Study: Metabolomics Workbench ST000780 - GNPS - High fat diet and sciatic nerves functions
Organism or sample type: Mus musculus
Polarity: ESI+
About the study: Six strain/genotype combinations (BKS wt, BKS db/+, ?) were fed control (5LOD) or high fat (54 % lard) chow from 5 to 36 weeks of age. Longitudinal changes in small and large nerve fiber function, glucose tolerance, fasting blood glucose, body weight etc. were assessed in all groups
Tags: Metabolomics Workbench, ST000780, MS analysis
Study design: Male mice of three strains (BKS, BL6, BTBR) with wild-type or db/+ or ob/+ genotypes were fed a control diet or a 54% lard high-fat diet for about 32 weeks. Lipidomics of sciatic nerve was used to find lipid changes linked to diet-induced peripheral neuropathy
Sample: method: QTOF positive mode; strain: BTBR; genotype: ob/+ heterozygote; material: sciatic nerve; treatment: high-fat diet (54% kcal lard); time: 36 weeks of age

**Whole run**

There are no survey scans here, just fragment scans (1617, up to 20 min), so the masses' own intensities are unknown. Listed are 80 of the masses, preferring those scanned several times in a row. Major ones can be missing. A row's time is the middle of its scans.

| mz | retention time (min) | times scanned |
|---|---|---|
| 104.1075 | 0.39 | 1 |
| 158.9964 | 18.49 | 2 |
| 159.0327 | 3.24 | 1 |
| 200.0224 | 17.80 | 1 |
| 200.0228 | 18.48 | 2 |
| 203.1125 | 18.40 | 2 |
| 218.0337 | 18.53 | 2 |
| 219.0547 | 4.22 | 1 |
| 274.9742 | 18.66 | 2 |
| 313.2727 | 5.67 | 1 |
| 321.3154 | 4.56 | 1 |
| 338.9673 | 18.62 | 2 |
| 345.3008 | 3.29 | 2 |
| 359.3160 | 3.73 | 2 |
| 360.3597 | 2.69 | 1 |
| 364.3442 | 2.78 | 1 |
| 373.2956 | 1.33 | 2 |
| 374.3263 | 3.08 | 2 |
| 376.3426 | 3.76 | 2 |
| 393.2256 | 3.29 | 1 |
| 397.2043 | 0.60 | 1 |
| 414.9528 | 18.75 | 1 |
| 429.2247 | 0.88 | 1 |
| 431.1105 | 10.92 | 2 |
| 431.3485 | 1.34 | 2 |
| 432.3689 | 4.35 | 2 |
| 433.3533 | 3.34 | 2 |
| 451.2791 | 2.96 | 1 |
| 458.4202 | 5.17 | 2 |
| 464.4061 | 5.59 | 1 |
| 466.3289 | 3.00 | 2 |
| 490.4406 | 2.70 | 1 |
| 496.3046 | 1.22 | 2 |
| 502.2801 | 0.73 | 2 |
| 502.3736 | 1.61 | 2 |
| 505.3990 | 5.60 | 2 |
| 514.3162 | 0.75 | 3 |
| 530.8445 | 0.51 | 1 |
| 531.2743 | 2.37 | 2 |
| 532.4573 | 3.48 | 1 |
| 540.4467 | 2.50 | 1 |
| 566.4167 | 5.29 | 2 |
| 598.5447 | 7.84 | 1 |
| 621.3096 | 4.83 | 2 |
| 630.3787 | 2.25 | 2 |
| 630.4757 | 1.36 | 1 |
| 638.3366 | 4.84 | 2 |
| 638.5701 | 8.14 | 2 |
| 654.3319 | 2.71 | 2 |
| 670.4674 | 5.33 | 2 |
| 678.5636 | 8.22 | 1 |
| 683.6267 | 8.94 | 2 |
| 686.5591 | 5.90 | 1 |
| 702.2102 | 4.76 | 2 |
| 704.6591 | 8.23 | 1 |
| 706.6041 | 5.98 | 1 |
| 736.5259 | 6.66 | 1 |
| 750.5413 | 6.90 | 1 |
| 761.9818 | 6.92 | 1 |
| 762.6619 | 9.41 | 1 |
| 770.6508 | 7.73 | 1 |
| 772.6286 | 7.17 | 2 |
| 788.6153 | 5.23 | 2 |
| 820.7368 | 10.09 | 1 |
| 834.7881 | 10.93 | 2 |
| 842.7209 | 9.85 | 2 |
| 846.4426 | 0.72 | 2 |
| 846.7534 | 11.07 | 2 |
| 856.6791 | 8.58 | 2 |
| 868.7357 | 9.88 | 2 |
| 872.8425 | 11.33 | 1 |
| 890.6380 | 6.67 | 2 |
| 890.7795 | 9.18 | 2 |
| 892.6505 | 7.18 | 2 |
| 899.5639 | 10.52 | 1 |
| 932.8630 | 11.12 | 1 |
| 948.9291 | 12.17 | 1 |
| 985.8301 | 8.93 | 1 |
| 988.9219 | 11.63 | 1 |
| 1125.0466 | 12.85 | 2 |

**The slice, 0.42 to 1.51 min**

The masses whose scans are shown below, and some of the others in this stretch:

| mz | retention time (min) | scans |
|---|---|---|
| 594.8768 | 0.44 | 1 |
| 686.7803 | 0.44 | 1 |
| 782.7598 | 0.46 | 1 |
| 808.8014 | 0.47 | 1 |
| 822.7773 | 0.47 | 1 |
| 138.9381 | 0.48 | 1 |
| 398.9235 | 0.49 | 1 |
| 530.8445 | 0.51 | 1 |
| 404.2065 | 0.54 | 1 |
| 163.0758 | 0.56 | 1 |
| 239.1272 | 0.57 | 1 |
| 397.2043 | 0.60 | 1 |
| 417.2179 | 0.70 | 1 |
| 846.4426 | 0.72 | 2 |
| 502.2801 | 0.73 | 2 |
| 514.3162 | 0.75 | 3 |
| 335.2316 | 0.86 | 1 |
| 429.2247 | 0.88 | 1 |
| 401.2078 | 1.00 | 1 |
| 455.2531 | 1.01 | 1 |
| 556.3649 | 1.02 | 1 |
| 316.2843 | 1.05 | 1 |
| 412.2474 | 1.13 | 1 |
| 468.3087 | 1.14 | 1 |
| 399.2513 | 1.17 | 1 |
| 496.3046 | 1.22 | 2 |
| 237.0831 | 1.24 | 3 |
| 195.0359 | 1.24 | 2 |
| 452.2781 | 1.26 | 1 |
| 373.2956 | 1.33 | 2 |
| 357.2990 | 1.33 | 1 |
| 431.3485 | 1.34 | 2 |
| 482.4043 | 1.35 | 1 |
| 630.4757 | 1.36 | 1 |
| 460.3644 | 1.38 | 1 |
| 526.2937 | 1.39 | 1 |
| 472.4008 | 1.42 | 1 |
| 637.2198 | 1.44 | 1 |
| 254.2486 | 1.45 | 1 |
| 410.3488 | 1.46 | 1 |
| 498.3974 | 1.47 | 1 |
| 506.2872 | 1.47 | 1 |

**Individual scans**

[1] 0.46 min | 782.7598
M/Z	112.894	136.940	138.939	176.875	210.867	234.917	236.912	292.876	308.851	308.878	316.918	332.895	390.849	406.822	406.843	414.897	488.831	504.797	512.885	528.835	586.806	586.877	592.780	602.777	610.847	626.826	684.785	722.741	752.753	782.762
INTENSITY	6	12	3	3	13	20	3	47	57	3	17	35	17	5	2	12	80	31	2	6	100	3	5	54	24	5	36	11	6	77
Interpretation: Neutral losses: C2H4O2 to 722.741, H3PO4 to 684.785. Formula: undetermined. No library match.

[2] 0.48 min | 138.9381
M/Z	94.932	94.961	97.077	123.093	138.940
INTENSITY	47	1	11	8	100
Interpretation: Composition C4HClNaS+; not identified further.

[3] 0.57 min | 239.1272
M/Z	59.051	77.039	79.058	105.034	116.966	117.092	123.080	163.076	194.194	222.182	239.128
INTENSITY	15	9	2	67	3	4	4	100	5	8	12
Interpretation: Likely formula C13H18O4 ([M+H]+, ion C13H19O4+). Class: Benzene and substituted derivatives.
Peak assignments: 239.128 C13H19O4+ precursor; 163.076 C10H11O2+ loss of C3H8O2; 123.080 C8H11O+; 105.034 C7H5O+; 77.039 C6H5+

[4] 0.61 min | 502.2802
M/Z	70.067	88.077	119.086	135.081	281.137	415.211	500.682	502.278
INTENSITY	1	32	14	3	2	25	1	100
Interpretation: Fragments with one fitting formula: 119.086 C9H11+, 88.077 C4H10NO+. Tentative formulas, best first: C28H40NO7+ 0.43. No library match.

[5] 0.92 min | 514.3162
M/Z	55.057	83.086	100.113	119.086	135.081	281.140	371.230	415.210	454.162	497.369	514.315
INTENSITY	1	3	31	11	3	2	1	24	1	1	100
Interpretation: Fragments with one fitting formula: 119.086 C9H11+, 100.113 C6H14N+, 83.086 C6H11+. Tentative formulas, best first: C30H44NO6+ 0.33. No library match.

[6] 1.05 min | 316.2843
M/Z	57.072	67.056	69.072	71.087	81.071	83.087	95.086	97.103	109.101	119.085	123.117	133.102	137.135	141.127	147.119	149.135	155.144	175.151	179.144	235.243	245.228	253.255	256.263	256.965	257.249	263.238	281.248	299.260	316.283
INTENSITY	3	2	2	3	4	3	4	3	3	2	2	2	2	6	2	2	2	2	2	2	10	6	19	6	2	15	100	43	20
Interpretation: Likely formula C18H34O3 ([M+NH4]+, ion C18H38NO3+).
Candidates for C18H34O3 [M+NH4]+, with the chance of each: 19% 10-Oxooctadecanoic acid, CCCCCCCCC(=O)CCCCCCCCC(=O)O; 13% FA 18:1+1O, CCCCCCCCC1OC1CCCCCCCC(=O)O; 10% 9-Oxooctadecanoic acid, CCCCCCCCCC(=O)CCCCCCCC(=O)O; 3% 8-oxo-octadecanoic acid, CCCCCCCCCCC(=O)CCCCCCC(=O)O; 3% 12-Oxooctadecanoic acid, CCCCCCC(=O)CCCCCCCCCCC(=O)O; 52% none of these
Peak assignments: 316.283 C18H38NO3+ precursor; 299.260 C18H35O3+ loss of NH3; 281.248 C18H33O2+ loss of H2O + NH3; 263.238 C18H31O+ loss of 2 H2O + NH3; 256.263 C16H34NO+ loss of C2H4O2; 253.255 C17H33O+ loss of CH5NO2; 245.228 C18H29+; 141.127 C9H17O+; 95.086 C7H11+

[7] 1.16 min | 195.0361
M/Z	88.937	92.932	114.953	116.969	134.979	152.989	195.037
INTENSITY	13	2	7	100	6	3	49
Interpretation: Reads as inorganic or metal-containing ion.

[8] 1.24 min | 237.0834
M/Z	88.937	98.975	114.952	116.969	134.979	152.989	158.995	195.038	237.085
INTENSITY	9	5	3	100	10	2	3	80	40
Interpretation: Reads as inorganic or metal-containing ion.

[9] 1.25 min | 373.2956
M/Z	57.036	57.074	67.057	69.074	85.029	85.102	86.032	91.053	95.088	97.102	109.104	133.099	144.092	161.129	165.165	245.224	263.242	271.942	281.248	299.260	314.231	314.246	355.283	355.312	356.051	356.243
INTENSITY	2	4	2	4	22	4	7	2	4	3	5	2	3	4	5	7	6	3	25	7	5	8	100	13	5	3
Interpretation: A weak lead: MG 18:1;O, C21H40O5, [M+H]+.
Peak assignments: 355.283 C21H39O4+ loss of H2O; 299.260 C18H35O3+ loss of C3H6O2; 281.248 C18H33O2+ loss of C3H8O3; 165.165 C12H21+; 85.029 C4H5O2+

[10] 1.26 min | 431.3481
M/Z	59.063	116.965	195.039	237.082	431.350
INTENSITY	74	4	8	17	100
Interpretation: Tentative composition C23H47N2O5+. Another ion of the same compound would help confirm this.

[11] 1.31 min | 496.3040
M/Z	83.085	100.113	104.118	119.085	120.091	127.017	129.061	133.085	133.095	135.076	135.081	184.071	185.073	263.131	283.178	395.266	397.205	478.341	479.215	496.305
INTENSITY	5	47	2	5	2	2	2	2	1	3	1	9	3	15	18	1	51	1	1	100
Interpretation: Fragments with one fitting formula: 100.113 C6H14N+, 83.085 C6H11+. Formula: undetermined. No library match.

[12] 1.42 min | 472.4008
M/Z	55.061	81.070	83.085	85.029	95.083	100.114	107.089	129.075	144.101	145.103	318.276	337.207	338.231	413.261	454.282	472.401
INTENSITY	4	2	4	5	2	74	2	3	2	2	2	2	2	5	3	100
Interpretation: Fragments with one fitting formula: 85.029 C4H5O2+, 83.085 C6H11+. Formula: undetermined. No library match.

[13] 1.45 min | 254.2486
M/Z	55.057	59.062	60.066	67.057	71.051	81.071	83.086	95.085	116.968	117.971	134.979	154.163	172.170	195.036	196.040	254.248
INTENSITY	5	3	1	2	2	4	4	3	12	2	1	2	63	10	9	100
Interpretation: Likely formula C16H31NO ([M+H]+, ion C16H32NO+).
Candidates for C16H31NO [M+H]+, with the chance of each: 48% N-cyclohexyldecanamide, CCCCCCCCCC(=O)NC1CCCCC1; 52% none of these
Peak assignments: 254.248 C16H32NO+ precursor; 172.170 C10H22NO+ loss of C6H10; 95.085 C7H11+; 83.086 C6H11+; 81.071 C6H9+

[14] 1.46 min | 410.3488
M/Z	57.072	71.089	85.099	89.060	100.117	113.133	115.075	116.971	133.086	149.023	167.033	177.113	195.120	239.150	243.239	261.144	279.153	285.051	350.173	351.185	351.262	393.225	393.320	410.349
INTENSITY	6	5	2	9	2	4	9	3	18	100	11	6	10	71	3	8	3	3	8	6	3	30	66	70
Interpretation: Likely formula C21H44O6 ([M+NH4]+, ion C21H48NO6+).
Candidates for C21H44O6 [M+NH4]+, with the chance of each: 38% 2-[2-[2-[2-(2-undecoxyethoxy)ethoxy]ethoxy]ethoxy]ethanol, CCCCCCCCCCCOCCOCCOCCOCCOCCO; 10% CCCCCCC(C)CCCOCCOCCOCCOCCOCCO; 10% CCCCCCCC(C)CCOCCOCCOCCOCCOCCO; 4% CC(C)CCCCCCCCOCCOCCOCCOCCOCCO; 3% CCCCC(CC)CCCCOCCOCCOCCOCCOCCO; 35% none of these
Peak assignments: 410.349 C21H48NO6+ precursor; 393.320 C21H45O6+ loss of NH3; 239.150 C10H23O6+; 115.075 C6H11O2+

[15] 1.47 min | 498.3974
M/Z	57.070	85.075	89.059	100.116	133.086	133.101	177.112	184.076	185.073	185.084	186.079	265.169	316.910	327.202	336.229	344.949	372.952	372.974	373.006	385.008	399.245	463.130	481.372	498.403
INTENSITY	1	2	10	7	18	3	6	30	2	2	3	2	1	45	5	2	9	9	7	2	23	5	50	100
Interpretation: Neutral losses: NH3 to 481.372. Fragments with one fitting formula: 89.059 C4H9O2+. Often a marker: 89.059 (polyethylene glycol unit); isomers are possible. Formula: undetermined. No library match.

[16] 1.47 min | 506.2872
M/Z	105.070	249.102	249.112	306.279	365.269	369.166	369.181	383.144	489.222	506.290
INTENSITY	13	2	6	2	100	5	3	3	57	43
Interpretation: Tentative composition C24H45NO8P+. Class: Glycerophospholipids.
Peak assignments: 506.290 C24H45NO8P+ precursor; 369.166 C15H30O8P+; 365.269 C22H37O4+; 249.112 C14H17O4+; 105.070 C8H9+

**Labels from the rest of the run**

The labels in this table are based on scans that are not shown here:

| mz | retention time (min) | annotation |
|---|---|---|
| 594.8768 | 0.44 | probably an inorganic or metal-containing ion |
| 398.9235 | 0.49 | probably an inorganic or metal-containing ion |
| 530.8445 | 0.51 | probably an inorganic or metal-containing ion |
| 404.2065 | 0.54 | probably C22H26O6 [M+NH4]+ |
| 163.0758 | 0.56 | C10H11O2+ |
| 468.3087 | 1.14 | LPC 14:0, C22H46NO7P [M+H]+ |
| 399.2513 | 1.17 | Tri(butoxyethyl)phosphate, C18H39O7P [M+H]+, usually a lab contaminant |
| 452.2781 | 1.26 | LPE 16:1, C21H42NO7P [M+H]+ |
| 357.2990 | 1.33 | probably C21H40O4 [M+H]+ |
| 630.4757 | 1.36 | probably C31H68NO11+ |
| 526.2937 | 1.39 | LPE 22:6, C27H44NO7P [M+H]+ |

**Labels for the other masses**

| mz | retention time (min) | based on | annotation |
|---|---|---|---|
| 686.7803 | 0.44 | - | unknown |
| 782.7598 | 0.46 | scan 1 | unknown |
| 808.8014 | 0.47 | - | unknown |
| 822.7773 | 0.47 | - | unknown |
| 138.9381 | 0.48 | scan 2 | probably C4HClNaS+ |
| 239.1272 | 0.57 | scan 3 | probably C13H18O4 [M+H]+ |
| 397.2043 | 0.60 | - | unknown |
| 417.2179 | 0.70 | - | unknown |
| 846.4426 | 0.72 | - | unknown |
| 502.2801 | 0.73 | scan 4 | unknown |
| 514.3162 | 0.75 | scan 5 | unknown |
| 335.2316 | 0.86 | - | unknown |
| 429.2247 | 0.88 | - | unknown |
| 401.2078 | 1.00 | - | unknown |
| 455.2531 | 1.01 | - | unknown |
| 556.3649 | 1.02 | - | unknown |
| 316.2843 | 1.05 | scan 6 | probably C18H34O3 [M+NH4]+ |
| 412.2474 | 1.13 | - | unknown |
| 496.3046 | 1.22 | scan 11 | unknown |
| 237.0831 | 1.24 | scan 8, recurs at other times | probably an inorganic or metal-containing ion (perhaps background, or a peak's tail) |
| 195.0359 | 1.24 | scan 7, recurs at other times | probably an inorganic or metal-containing ion (perhaps background, or a peak's tail) |
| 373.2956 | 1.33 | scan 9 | tentatively MG 18:1;O, C21H40O5 [M+H]+ |
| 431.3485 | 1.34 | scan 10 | tentatively C23H47N2O5+ |
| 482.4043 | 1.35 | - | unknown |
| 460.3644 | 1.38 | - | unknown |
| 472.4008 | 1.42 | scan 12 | unknown |
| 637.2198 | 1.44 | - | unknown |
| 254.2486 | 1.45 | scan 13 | probably C16H31NO [M+H]+ |
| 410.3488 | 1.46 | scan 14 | probably C21H44O6 [M+NH4]+ |
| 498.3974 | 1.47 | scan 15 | unknown |
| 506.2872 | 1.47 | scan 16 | tentatively C24H45NO8P+ |